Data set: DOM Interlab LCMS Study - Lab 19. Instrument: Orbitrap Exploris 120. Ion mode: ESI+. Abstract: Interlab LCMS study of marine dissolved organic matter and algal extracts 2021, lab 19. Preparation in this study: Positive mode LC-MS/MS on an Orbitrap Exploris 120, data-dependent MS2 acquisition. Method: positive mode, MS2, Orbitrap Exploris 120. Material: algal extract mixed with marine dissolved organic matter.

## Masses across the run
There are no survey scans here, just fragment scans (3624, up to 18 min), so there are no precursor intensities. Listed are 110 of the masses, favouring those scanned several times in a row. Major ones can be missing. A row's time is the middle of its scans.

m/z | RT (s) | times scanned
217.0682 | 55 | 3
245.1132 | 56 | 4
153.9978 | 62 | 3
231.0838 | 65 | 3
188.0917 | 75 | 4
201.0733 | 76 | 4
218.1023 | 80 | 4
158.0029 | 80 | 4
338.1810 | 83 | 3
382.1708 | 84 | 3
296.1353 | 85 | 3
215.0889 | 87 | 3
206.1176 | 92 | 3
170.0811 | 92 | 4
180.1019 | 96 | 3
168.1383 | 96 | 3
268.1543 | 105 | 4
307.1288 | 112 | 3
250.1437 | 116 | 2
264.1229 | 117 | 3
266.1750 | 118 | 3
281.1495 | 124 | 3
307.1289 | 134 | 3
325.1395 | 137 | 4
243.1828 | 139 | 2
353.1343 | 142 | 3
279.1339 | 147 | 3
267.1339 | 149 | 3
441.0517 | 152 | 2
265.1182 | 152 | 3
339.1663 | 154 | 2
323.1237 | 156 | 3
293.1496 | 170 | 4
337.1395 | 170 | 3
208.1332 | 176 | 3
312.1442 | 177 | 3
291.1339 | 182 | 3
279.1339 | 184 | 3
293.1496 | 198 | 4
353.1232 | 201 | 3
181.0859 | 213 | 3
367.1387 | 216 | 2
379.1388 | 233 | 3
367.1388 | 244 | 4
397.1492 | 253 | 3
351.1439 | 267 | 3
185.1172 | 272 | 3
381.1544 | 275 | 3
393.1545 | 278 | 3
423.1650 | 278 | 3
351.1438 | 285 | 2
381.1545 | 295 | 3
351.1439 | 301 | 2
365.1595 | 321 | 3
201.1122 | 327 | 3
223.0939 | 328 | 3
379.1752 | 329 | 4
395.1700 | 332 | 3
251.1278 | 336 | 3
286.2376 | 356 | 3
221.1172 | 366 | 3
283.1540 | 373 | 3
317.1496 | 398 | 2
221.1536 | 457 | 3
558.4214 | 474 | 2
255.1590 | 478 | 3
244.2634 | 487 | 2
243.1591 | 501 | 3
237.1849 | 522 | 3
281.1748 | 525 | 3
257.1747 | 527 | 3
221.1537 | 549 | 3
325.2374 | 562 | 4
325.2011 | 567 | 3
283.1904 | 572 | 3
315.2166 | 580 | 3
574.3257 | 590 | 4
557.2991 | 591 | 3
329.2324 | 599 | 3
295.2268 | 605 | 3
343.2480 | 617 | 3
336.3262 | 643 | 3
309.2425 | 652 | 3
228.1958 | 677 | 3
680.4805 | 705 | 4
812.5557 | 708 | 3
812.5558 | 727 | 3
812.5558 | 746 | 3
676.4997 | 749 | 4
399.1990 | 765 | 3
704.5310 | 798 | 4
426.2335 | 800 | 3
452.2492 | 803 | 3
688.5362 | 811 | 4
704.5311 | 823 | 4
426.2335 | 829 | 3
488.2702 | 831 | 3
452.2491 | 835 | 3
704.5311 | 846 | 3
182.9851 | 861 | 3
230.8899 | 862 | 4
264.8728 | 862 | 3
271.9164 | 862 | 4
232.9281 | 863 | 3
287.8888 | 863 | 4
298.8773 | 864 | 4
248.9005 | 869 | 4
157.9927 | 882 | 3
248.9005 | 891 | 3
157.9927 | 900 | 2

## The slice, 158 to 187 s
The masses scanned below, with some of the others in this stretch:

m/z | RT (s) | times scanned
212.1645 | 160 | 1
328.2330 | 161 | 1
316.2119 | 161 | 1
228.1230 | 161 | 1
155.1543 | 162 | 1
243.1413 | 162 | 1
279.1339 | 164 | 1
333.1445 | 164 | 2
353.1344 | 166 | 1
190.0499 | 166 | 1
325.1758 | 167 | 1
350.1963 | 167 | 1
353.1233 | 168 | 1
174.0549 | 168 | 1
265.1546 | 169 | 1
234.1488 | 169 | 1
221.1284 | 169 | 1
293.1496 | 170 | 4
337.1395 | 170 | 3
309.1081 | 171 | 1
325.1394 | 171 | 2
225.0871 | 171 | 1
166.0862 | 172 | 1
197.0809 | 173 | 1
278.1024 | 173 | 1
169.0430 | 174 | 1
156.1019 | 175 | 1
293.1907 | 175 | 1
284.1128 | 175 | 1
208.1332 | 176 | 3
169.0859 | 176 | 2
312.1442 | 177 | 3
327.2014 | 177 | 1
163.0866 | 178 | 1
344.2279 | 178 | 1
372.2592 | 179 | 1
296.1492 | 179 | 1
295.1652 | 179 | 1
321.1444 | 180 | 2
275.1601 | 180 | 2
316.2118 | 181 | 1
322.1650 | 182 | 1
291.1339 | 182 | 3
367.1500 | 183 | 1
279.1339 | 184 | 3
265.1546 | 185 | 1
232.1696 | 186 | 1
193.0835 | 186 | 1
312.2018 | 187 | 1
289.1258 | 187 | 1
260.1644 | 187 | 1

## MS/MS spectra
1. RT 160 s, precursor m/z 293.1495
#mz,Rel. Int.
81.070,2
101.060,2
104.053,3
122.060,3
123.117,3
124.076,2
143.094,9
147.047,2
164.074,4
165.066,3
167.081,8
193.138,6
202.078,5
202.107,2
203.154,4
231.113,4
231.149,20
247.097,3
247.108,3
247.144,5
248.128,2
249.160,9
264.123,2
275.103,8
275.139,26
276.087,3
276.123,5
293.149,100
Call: The ion is C15H21N2O4+.
Peaks: 81.070 = C6H9+; 101.060 = C5H9O2+; 122.060 = C7H8NO+; 124.076 = C7H10NO+; 165.066 = C8H9N2O2+; 167.081 = C8H11N2O2+; 202.107 = C9H16NO4+ (C6H5N lost); 203.154 = C13H19N2+ (C2H2O4 lost); 231.113 = C13H15N2O2+ (C2H6O2 lost); 231.149 = C14H19N2O+ (CH2O3 lost); 247.097 = C14H15O4+ (CH6N2 lost); 247.108 = C13H15N2O3+ (C2H6O lost); 247.144 = C14H19N2O2+ (CH2O2 lost); 248.128 = C14H18NO3+ (CH3NO lost); 249.160 = C14H21N2O2+ (CO2 lost); 264.123 = C14H18NO4+ (CH3N lost); 275.139 = C15H19N2O3+ (H2O lost); 276.123 = C15H18NO4+ (NH3 lost); 293.149 = precursor

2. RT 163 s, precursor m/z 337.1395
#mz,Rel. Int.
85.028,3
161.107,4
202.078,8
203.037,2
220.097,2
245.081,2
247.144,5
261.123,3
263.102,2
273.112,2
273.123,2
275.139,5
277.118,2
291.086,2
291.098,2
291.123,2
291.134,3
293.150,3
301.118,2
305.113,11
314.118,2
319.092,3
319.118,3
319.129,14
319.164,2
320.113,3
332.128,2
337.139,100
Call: The ion is C16H21N2O6+.
Peaks: 85.028 = C4H5O2+; 161.107 = C10H13N2+; 220.097 = C12H14NO3+; 245.081 = C14H13O4+ (C2H8N2O2 lost); 247.144 = C14H19N2O2+ (C2H2O4 lost); 261.123 = C14H17N2O3+ (C2H4O3 lost); 263.102 = C13H15N2O4+ (C3H6O2 lost); 273.123 = C15H17N2O3+ (CH2O2 + H2O lost); 275.139 = C15H19N2O3+ (CH2O3 lost); 277.118 = C14H17N2O4+ (C2H4O2 lost); 291.086 = C15H15O6+ (CH6N2 lost); 291.098 = C14H15N2O5+ (C2H6O lost); 291.134 = C15H19N2O4+ (CH2O2 lost); 293.150 = C15H21N2O4+ (CO2 lost); 301.118 = C16H17N2O4+ (2 H2O lost); 305.113 = C15H17N2O5+ (CH4O lost); 319.129 = C16H19N2O5+ (H2O lost); 320.113 = C16H18NO6+ (NH3 lost); 337.139 = precursor

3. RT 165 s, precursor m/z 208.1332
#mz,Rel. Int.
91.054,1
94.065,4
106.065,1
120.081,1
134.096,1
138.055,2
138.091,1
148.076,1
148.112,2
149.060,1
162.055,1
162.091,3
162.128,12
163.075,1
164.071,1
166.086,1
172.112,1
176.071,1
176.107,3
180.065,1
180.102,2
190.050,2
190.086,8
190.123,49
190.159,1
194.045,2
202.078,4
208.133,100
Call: The ion is C12H18NO2+.
Peaks: 94.065 = C6H8N+; 162.091 = C10H12NO+ (C2H6O lost); 162.128 = C11H16N+ (CH2O2 lost); 176.107 = C11H14NO+ (CH4O lost); 180.102 = C10H14NO2+ (C2H4 lost); 190.123 = C12H16NO+ (H2O lost); 208.133 = precursor

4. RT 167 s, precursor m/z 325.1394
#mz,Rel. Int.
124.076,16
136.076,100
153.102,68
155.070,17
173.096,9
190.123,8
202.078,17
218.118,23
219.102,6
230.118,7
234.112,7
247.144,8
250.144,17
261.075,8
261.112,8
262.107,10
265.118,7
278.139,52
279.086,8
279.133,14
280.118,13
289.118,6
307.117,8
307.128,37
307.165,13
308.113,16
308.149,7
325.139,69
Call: The ion is C15H21N2O6+.
Peaks: 124.076 = C7H10NO+; 136.076 = C8H10NO+; 153.102 = C8H13N2O+; 155.070 = C8H11O3+; 173.096 = C12H13O+; 190.123 = C12H16NO+; 218.118 = C13H16NO2+; 219.102 = C13H15O3+; 230.118 = C14H16NO2+ (CH5NO4 lost); 234.112 = C13H16NO3+ (C2H5NO3 lost); 247.144 = C14H19N2O2+ (CH2O4 lost); 250.144 = C14H20NO3+ (CHNO3 lost); 261.075 = C14H13O5+; 262.107 = C14H16NO4+ (CH5NO2 lost); 265.118 = C13H17N2O4+ (C2H4O2 lost); 279.086 = C14H15O6+ (CH6N2 lost); 279.133 = C14H19N2O4+ (CH2O2 lost); 280.118 = C14H18NO5+ (CH3NO lost); 289.118 = C15H17N2O4+ (2 H2O lost); 307.128 = C15H19N2O5+ (H2O lost); 308.113 = C15H18NO6+ (NH3 lost); 325.139 = precursor

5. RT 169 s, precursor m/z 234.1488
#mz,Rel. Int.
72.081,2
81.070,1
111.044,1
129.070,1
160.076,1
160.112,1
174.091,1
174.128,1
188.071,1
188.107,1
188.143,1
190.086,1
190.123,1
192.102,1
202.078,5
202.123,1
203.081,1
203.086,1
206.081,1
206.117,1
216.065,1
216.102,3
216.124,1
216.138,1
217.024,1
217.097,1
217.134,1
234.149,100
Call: Tentative composition C14H20NO2+.

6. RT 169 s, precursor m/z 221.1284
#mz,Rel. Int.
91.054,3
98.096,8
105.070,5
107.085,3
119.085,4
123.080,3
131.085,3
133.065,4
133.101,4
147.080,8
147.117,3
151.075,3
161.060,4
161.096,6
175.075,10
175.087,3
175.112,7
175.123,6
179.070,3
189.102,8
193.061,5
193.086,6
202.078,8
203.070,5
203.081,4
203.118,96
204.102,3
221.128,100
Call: Likely formula C12H16N2O2 ([M+H]+, ion C12H17N2O2+). A better scan would help confirm this.
Peaks: 98.096 = C6H12N+; 105.070 = C8H9+; 119.085 = C9H11+; 133.101 = C10H13+ (C2H4N2O2 lost); 147.080 = C10H11O+ (C2H6N2O lost); 161.060 = C10H9O2+ (C2H8N2 lost); 161.096 = C11H13O+ (CH4N2O lost); 175.075 = C11H11O2+ (CH6N2 lost); 175.123 = C11H15N2+ (CH2O2 lost); 189.102 = C11H13N2O+ (CH4O lost); 203.118 = C12H15N2O+ (H2O lost); 221.128 = precursor

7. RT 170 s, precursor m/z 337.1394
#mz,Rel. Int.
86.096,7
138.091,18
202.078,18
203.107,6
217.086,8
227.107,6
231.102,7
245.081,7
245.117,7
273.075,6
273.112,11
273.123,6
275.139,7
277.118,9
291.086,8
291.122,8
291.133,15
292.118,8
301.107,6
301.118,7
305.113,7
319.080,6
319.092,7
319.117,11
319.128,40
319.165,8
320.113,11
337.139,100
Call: Tentative composition C16H21N2O6+.
Peaks: 86.096 = C5H12N+; 138.091 = C8H12NO+; 203.107 = C13H15O2+; 217.086 = C13H13O3+; 227.107 = C15H15O2+; 231.102 = C14H15O3+; 245.081 = C14H13O4+ (C2H8N2O2 lost); 245.117 = C15H17O3+ (CH4N2O3 lost); 273.075 = C15H13O5+; 273.123 = C15H17N2O3+ (CH2O2 + H2O lost); 275.139 = C15H19N2O3+ (CH2O3 lost); 277.118 = C14H17N2O4+ (C2H4O2 lost); 291.086 = C15H15O6+ (CH6N2 lost); 291.133 = C15H19N2O4+ (CH2O2 lost); 292.118 = C15H18NO5+ (CH3NO lost); 301.118 = C16H17N2O4+ (2 H2O lost); 305.113 = C15H17N2O5+ (CH4O lost); 319.128 = C16H19N2O5+ (H2O lost); 320.113 = C16H18NO6+ (NH3 lost); 337.139 = precursor

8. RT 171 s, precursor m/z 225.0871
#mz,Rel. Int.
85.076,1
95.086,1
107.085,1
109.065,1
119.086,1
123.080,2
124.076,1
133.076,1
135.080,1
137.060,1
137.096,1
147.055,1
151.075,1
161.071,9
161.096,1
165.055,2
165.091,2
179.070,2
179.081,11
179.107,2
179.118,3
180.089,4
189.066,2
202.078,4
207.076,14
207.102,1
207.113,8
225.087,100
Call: Tentative composition C10H13N2O4+.
Peaks: 85.076 = C4H9N2+; 95.086 = C7H11+; 107.085 = C8H11+; 109.065 = C7H9O+; 119.086 = C9H11+; 124.076 = C7H10NO+; 133.076 = C8H9N2+ (C2H4O4 lost); 135.080 = C9H11O+ (CH2N2O3 lost); 137.060 = C8H9O2+ (C2H4N2O2 lost); 147.055 = C8H7N2O+ (C2H6O3 lost); 151.075 = C9H11O2+ (CH2N2O2 lost); 161.071 = C9H9N2O+ (CH2O2 + H2O lost); 165.055 = C9H9O3+ (CH4N2O lost); 179.081 = C9H11N2O2+ (CH2O2 lost); 180.089 = C9H12N2O2+•; 189.066 = C10H9N2O2+ (2 H2O lost); 207.076 = C10H11N2O3+ (H2O lost); 225.087 = precursor

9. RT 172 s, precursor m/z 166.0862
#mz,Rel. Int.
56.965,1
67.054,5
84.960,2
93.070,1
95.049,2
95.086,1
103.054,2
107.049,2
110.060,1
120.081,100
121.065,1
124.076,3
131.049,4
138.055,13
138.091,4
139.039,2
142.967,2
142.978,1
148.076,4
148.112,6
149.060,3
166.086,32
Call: The ion is C9H12NO2+.
Peaks: 67.054 = C5H7+ (C4H5NO2 lost); 120.081 = C8H10N+ (CH2O2 lost); 138.055 = C7H8NO2+ (C2H4 lost); 138.091 = C8H12NO+ (CO lost); 166.086 = precursor

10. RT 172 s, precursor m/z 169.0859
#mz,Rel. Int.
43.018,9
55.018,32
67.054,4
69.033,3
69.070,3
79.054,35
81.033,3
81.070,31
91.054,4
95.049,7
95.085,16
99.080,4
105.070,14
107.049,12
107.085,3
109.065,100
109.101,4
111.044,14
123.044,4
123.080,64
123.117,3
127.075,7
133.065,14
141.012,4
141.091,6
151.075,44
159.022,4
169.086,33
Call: The ion is C9H13O3+.
Peaks: 43.018 = C2H3O+; 55.018 = C3H3O+; 79.054 = C6H7+ (C3H6O3 lost); 81.070 = C6H9+ (C3H4O3 lost); 95.049 = C6H7O+ (C3H6O2 lost); 95.085 = C7H11+ (C2H2O3 lost); 105.070 = C8H9+ (CH2O2 + H2O lost); 107.049 = C7H7O+ (C2H6O2 lost); 109.065 = C7H9O+ (C2H4O2 lost); 111.044 = C6H7O2+ (C3H6O lost); 127.075 = C7H11O2+ (C2H2O lost); 133.065 = C9H9O+ (2 H2O lost); 141.091 = C8H13O2+ (CO lost); 151.075 = C9H11O2+ (H2O lost); 169.086 = precursor

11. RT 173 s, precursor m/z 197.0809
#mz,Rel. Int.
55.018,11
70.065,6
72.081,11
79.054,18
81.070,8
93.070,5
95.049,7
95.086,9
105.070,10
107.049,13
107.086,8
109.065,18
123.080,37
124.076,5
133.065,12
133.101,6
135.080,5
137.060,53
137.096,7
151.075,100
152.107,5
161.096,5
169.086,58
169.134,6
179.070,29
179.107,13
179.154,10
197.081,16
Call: The ion is C10H13O4+.
Peaks: 55.018 = C3H3O+; 79.054 = C6H7+; 81.070 = C6H9+; 93.070 = C7H9+; 95.049 = C6H7O+; 95.086 = C7H11+; 105.070 = C8H9+ (C2H4O4 lost); 107.049 = C7H7O+ (C3H6O3 lost); 107.086 = C8H11+ (C2H2O4 lost); 109.065 = C7H9O+ (C3H4O3 lost); 133.065 = C9H9O+ (CH2O2 + H2O lost); 135.080 = C9H11O+ (CH2O3 lost); 137.060 = C8H9O2+ (C2H4O2 lost); 151.075 = C9H11O2+ (CH2O2 lost); 169.086 = C9H13O3+ (CO lost); 179.070 = C10H11O3+ (H2O lost); 197.081 = precursor

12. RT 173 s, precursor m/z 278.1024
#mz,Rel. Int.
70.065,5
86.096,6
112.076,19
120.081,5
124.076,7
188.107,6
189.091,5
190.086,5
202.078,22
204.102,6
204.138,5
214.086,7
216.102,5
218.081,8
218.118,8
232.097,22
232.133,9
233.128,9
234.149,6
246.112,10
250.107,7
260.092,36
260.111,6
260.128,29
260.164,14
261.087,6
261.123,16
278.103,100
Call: The ion is C14H16NO5+.
Ranked candidates for C14H15NO5 [M+H]+: MCA17-1, CC=CC=CC=CC(O)=C1C(=O)NC(CC(=O)O)C1=O (0.13); something else (0.87)
Peaks: 70.065 = C4H8N+; 112.076 = C6H10NO+; 120.081 = C8H10N+; 124.076 = C7H10NO+; 188.107 = C12H14NO+ (C2H2O4 lost); 189.091 = C12H13O2+ (C2H3NO3 lost); 190.086 = C11H12NO2+ (C3H4O3 lost); 204.102 = C12H14NO2+ (C2H2O3 lost); 214.086 = C13H12NO2+ (CH2O2 + H2O lost); 216.102 = C13H14NO2+ (CH2O3 lost); 218.081 = C12H12NO3+ (C2H4O2 lost); 232.097 = C13H14NO3+ (CH2O2 lost); 250.107 = C13H16NO4+ (CO lost); 260.092 = C14H14NO4+ (H2O lost); 278.103 = precursor

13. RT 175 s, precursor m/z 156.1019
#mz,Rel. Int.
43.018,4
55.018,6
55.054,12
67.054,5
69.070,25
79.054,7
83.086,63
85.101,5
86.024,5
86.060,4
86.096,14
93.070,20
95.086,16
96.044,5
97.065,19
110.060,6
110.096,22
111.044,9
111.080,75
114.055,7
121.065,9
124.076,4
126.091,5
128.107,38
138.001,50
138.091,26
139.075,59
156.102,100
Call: The ion is C8H14NO2+.
Peaks: 43.018 = C2H3O+; 55.018 = C3H3O+; 55.054 = C4H7+; 67.054 = C5H7+ (C3H7NO2 lost); 69.070 = C5H9+ (C3H5NO2 lost); 79.054 = C6H7+ (C2H7NO2 lost); 83.086 = C6H11+ (C2H3NO2 lost); 85.101 = C6H13+ (C2HNO2 lost); 86.024 = C3H4NO2+ (C5H10 lost); 86.060 = C4H8NO+ (C4H6O lost); 86.096 = C5H12N+ (C3H2O2 lost); 93.070 = C7H9+ (CH5NO2 lost); 95.086 = C7H11+ (CH3NO2 lost); 96.044 = C5H6NO+ (C3H8O lost); 97.065 = C6H9O+ (C2H5NO lost); 110.060 = C6H8NO+ (C2H6O lost); 110.096 = C7H12N+ (CH2O2 lost); 111.044 = C6H7O2+ (C2H7N lost); 111.080 = C7H11O+ (CH3NO lost); 114.055 = C5H8NO2+ (C3H6 lost); 121.065 = C8H9O+ (H2O + NH3 lost); 124.076 = C7H10NO+ (CH4O lost); 126.091 = C7H12NO+ (CH2O lost); 128.107 = C7H14NO+ (CO lost); 138.091 = C8H12NO+ (H2O lost); 139.075 = C8H11O2+ (NH3 lost); 156.102 = precursor

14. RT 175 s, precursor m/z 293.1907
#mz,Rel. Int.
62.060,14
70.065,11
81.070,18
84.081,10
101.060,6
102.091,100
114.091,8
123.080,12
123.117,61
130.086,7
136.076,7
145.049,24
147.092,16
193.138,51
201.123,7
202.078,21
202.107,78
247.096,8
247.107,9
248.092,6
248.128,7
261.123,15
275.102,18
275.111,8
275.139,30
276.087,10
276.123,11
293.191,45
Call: Fragments with one fitting formula: 130.086 C6H12NO2+, 114.091 C6H12NO+, 102.091 C5H12NO+, 101.060 C5H9O2+, 84.081 C5H10N+, 81.070 C6H9+, 70.065 C4H8N+, 62.060 C2H8NO+. No formula scored well. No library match.

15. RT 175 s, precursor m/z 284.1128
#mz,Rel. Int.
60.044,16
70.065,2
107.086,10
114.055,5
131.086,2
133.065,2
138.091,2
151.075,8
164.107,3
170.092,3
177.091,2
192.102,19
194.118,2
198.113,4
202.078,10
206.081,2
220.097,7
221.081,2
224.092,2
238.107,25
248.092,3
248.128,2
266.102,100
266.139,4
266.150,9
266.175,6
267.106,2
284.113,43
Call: Likely formula C13H17NO6 ([M+H]+, ion C13H18NO6+).
Peaks: 60.044 = C2H6NO+; 107.086 = C8H11+; 114.055 = C5H8NO2+; 151.075 = C9H11O2+; 192.102 = C11H14NO2+ (C2H4O4 lost); 220.097 = C12H14NO3+ (CH2O2 + H2O lost); 238.107 = C12H16NO4+ (CH2O2 lost); 266.102 = C13H16NO5+ (H2O lost); 284.113 = precursor

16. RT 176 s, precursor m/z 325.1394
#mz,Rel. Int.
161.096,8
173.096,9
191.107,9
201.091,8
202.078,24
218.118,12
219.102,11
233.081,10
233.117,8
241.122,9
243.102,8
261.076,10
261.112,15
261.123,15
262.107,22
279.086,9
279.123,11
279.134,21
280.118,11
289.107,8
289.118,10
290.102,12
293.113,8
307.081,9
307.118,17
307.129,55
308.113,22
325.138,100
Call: The ion is C15H21N2O6+.
Peaks: 161.096 = C11H13O+; 173.096 = C12H13O+; 191.107 = C12H15O2+; 201.091 = C13H13O2+; 218.118 = C13H16NO2+; 219.102 = C13H15O3+; 233.081 = C13H13O4+ (C2H8N2O2 lost); 233.117 = C14H17O3+ (CH4N2O3 lost); 261.076 = C14H13O5+; 261.123 = C14H17N2O3+ (CH2O2 + H2O lost); 262.107 = C14H16NO4+ (CH5NO2 lost); 279.086 = C14H15O6+ (CH6N2 lost); 279.134 = C14H19N2O4+ (CH2O2 lost); 280.118 = C14H18NO5+ (CH3NO lost); 289.118 = C15H17N2O4+ (2 H2O lost); 290.102 = C15H16NO5+ (H2O + NH3 lost); 293.113 = C14H17N2O5+ (CH4O lost); 307.129 = C15H19N2O5+ (H2O lost); 308.113 = C15H18NO6+ (NH3 lost); 325.138 = precursor

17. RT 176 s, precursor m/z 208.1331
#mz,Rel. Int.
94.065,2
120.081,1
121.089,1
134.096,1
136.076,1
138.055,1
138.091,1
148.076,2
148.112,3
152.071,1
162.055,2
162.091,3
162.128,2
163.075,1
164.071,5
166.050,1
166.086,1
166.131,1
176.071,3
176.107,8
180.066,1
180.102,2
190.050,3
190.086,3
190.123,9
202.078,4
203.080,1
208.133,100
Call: The ion is C12H18NO2+.
Peaks: 94.065 = C6H8N+; 120.081 = C8H10N+ (C4H8O2 lost); 134.096 = C9H12N+ (C3H6O2 lost); 136.076 = C8H10NO+ (C4H8O lost); 138.055 = C7H8NO2+ (C5H10 lost); 138.091 = C8H12NO+ (C4H6O lost); 148.076 = C9H10NO+ (C3H8O lost); 148.112 = C10H14N+ (C2H4O2 lost); 152.071 = C8H10NO2+ (C4H8 lost); 162.091 = C10H12NO+ (C2H6O lost); 162.128 = C11H16N+ (CH2O2 lost); 163.075 = C10H11O2+ (C2H7N lost); 164.071 = C9H10NO2+ (C3H8 lost); 166.086 = C9H12NO2+ (C3H6 lost); 176.107 = C11H14NO+ (CH4O lost); 180.102 = C10H14NO2+ (C2H4 lost); 190.123 = C12H16NO+ (H2O lost); 208.133 = precursor

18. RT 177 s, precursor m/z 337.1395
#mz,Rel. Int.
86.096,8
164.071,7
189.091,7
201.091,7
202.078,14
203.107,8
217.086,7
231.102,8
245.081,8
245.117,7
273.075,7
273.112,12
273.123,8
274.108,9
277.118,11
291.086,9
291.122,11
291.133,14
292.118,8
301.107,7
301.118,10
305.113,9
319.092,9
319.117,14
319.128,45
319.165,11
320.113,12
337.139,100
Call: The ion is C16H21N2O6+.
Ranked candidates for C16H20N2O6 [M+H]+: Pyriferine C, COc1ccc(C)c(C(=O)C2(C)N=C(O)CCC(N)C(=O)O2)c1O (0.19); something else (0.81)
Peaks: 86.096 = C5H12N+; 164.071 = C9H10NO2+; 189.091 = C12H13O2+; 201.091 = C13H13O2+; 203.107 = C13H15O2+; 217.086 = C13H13O3+; 231.102 = C14H15O3+; 245.081 = C14H13O4+ (C2H8N2O2 lost); 245.117 = C15H17O3+ (CH4N2O3 lost); 273.075 = C15H13O5+; 273.123 = C15H17N2O3+ (CH2O2 + H2O lost); 274.108 = C15H16NO4+ (CH5NO2 lost); 277.118 = C14H17N2O4+ (C2H4O2 lost); 291.086 = C15H15O6+ (CH6N2 lost); 291.133 = C15H19N2O4+ (CH2O2 lost); 292.118 = C15H18NO5+ (CH3NO lost); 301.118 = C16H17N2O4+ (2 H2O lost); 305.113 = C15H17N2O5+ (CH4O lost); 319.128 = C16H19N2O5+ (H2O lost); 320.113 = C16H18NO6+ (NH3 lost); 337.139 = precursor

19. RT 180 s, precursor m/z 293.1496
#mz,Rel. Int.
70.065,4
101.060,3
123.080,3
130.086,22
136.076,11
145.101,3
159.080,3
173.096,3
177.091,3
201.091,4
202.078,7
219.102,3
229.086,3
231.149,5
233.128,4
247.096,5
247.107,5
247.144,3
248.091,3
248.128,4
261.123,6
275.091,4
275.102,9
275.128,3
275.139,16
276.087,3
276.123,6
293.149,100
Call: Likely formula C15H20N2O4 ([M+H]+, ion C15H21N2O4+).
Ranked candidates for C15H20N2O4 [M+H]+: NC(Cc1ccc(O)cc1)C(=O)N1CCCCC1C(=O)O (0.04); Bripiodionen, CC(C)C1OC(=C2C(=O)C(CC(N)=O)N=C2O)C=CC1C (0.04); NC(Cc1ccc(O)cc1)C(=O)N1CCCC(C(=O)O)C1 (0.03); something else (0.89)
Peaks: 70.065 = C4H8N+; 101.060 = C5H9O2+; 130.086 = C6H12NO2+; 136.076 = C8H10NO+; 145.101 = C11H13+; 159.080 = C11H11O+; 173.096 = C12H13O+; 177.091 = C11H13O2+; 201.091 = C13H13O2+ (C2H8N2O2 lost); 219.102 = C13H15O3+ (C2H6N2O lost); 229.086 = C14H13O3+; 231.149 = C14H19N2O+ (CH2O3 lost); 233.128 = C13H17N2O2+ (C2H4O2 lost); 247.096 = C14H15O4+ (CH6N2 lost); 247.107 = C13H15N2O3+ (C2H6O lost); 247.144 = C14H19N2O2+ (CH2O2 lost); 248.091 = C13H14NO4+ (C2H7N lost); 248.128 = C14H18NO3+ (CH3NO lost); 261.123 = C14H17N2O3+ (CH4O lost); 275.139 = C15H19N2O3+ (H2O lost); 276.123 = C15H18NO4+ (NH3 lost); 293.149 = precursor

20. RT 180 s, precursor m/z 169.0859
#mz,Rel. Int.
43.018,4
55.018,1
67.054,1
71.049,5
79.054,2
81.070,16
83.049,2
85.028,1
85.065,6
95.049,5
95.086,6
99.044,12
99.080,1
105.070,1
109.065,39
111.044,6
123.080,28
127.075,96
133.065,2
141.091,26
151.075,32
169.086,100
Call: Likely formula C9H12O3 ([M+H]+, ion C9H13O3+).
Ranked candidates for C9H12O3 [M+H]+: 3-methyl-2-(3-oxobutyl)-2H-furan-5-one, CC(=O)CCC1OC(=O)C=C1C (0.16); 3,5-dimethyl-5-(2-oxopropyl)furan-2-one, CC(=O)CC1(C)C=C(C)C(=O)O1 (0.04); 8-oxaspiro[4.5]decane-7,9-dione, O=C1CC2(CCCC2)CC(=O)O1 (0.03); something else (0.77)
Peaks: 43.018 = C2H3O+; 71.049 = C4H7O+ (C5H6O2 lost); 81.070 = C6H9+ (C3H4O3 lost); 85.065 = C5H9O+ (C4H4O2 lost); 95.049 = C6H7O+ (C3H6O2 lost); 95.086 = C7H11+ (C2H2O3 lost); 99.044 = C5H7O2+ (C4H6O lost); 109.065 = C7H9O+ (C2H4O2 lost); 111.044 = C6H7O2+ (C3H6O lost); 127.075 = C7H11O2+ (C2H2O lost); 141.091 = C8H13O2+ (CO lost); 151.075 = C9H11O2+ (H2O lost); 169.086 = precursor

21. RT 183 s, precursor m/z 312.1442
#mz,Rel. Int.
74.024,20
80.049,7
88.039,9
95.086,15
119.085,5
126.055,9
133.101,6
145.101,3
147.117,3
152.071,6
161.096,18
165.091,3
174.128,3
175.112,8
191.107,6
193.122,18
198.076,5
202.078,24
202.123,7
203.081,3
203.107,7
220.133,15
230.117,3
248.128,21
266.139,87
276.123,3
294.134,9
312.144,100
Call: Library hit: 3-Pyrrolidineacetic acid, 2-carboxy-4-[(1Z,3E,5R)-5-carboxy-1-methyl-1,3-hexadien-1-yl]-, (2S,3S,4S)-; C15H21NO6; [M+H]+; CC(=CC=CC(C)C(=O)O)C1CNC(C(=O)O)C1CC(=O)O. Class: Carboxylic acids and derivatives.
Peaks: 74.024 = C2H4NO2+; 80.049 = C5H6N+; 88.039 = C3H6NO2+; 95.086 = C7H11+; 119.085 = C9H11+; 126.055 = C6H8NO2+; 133.101 = C10H13+; 145.101 = C11H13+; 147.117 = C11H15+; 152.071 = C8H10NO2+; 161.096 = C11H13O+; 165.091 = C10H13O2+; 174.128 = C12H16N+; 175.112 = C12H15O+; 191.107 = C12H15O2+; 193.122 = C12H17O2+; 198.076 = C9H12NO4+; 202.123 = C13H16NO+; 203.107 = C13H15O2+; 220.133 = C13H18NO2+ (C2H4O4 lost); 230.117 = C14H16NO2+; 248.128 = C14H18NO3+ (CH2O2 + H2O lost); 266.139 = C14H20NO4+ (CH2O2 lost); 276.123 = C15H18NO4+ (2 H2O lost); 294.134 = C15H20NO5+ (H2O lost); 312.144 = precursor

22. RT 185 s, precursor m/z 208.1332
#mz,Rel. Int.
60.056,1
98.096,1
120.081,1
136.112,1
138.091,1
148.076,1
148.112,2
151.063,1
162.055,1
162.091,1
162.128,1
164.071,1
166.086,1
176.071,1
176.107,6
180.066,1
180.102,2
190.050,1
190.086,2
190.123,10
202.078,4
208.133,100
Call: The ion is C12H18NO2+.
Peaks: 98.096 = C6H12N+; 120.081 = C8H10N+ (C4H8O2 lost); 136.112 = C9H14N+ (C3H4O2 lost); 138.091 = C8H12NO+ (C4H6O lost); 148.076 = C9H10NO+ (C3H8O lost); 148.112 = C10H14N+ (C2H4O2 lost); 151.063 = C8H9NO2+•; 162.091 = C10H12NO+ (C2H6O lost); 162.128 = C11H16N+ (CH2O2 lost); 164.071 = C9H10NO2+ (C3H8 lost); 166.086 = C9H12NO2+ (C3H6 lost); 176.107 = C11H14NO+ (CH4O lost); 180.102 = C10H14NO2+ (C2H4 lost); 190.123 = C12H16NO+ (H2O lost); 208.133 = precursor

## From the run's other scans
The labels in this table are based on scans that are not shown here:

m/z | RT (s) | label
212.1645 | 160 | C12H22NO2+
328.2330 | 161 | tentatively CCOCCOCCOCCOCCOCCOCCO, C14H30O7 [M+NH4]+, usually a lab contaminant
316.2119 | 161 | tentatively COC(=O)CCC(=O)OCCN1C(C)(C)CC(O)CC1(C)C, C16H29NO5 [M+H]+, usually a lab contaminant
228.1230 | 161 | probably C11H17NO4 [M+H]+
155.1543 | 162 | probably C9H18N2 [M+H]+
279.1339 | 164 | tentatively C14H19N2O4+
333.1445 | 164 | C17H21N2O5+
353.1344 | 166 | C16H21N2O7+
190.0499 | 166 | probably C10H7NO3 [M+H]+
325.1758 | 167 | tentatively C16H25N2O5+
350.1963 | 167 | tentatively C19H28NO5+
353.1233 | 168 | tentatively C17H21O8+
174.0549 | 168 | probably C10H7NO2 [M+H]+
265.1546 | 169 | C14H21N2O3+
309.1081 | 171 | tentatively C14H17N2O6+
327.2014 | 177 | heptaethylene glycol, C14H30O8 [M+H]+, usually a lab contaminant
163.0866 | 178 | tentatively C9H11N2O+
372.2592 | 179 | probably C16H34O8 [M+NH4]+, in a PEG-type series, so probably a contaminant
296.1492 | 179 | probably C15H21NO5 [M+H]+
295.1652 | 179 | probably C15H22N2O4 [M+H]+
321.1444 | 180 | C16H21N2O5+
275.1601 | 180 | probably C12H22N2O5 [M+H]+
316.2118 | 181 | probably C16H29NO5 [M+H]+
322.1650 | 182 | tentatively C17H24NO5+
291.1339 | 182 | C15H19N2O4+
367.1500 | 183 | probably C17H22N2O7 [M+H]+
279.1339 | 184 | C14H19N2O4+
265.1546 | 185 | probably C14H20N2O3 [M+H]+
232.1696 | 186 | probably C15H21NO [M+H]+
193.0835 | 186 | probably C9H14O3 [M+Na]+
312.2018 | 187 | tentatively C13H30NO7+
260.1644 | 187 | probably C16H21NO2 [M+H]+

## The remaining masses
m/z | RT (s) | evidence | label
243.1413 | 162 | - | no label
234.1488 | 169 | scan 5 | tentatively C14H20NO2+
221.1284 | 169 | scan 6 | probably C12H16N2O2 [M+H]+
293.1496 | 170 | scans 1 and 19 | probably C15H20N2O4 [M+H]+
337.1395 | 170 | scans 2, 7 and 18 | C16H21N2O6+
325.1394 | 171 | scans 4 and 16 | C15H21N2O6+
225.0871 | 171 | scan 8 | tentatively C10H13N2O4+
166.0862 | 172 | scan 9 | C9H12NO2+
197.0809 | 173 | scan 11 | C10H13O4+
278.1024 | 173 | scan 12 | C14H16NO5+
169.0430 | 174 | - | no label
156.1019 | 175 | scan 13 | C8H14NO2+
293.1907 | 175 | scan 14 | no label
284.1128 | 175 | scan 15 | probably C13H17NO6 [M+H]+
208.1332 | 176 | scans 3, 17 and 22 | C12H18NO2+
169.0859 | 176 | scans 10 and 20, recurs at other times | probably C9H12O3 [M+H]+ (perhaps background, or a peak's tail)
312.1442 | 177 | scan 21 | putatively 3-Pyrrolidineacetic acid, 2-carboxy-4-[(1Z,3E,5R)-5-carboxy-1-methyl-1,3-hexadien-1-yl]-, (2S,3S,4S)-, C15H21NO6 [M+H]+
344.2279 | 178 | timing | probably [M+NH4]+ of the molecule that gives 327.2014 (heptaethylene glycol), usually a lab contaminant
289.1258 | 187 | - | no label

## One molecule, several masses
- At 177 s, 2 masses probably come from one molecule, heptaethylene glycol (C14H30O8), usually a lab contaminant: 327.2014 [M+H]+ and 344.2279 [M+NH4]+.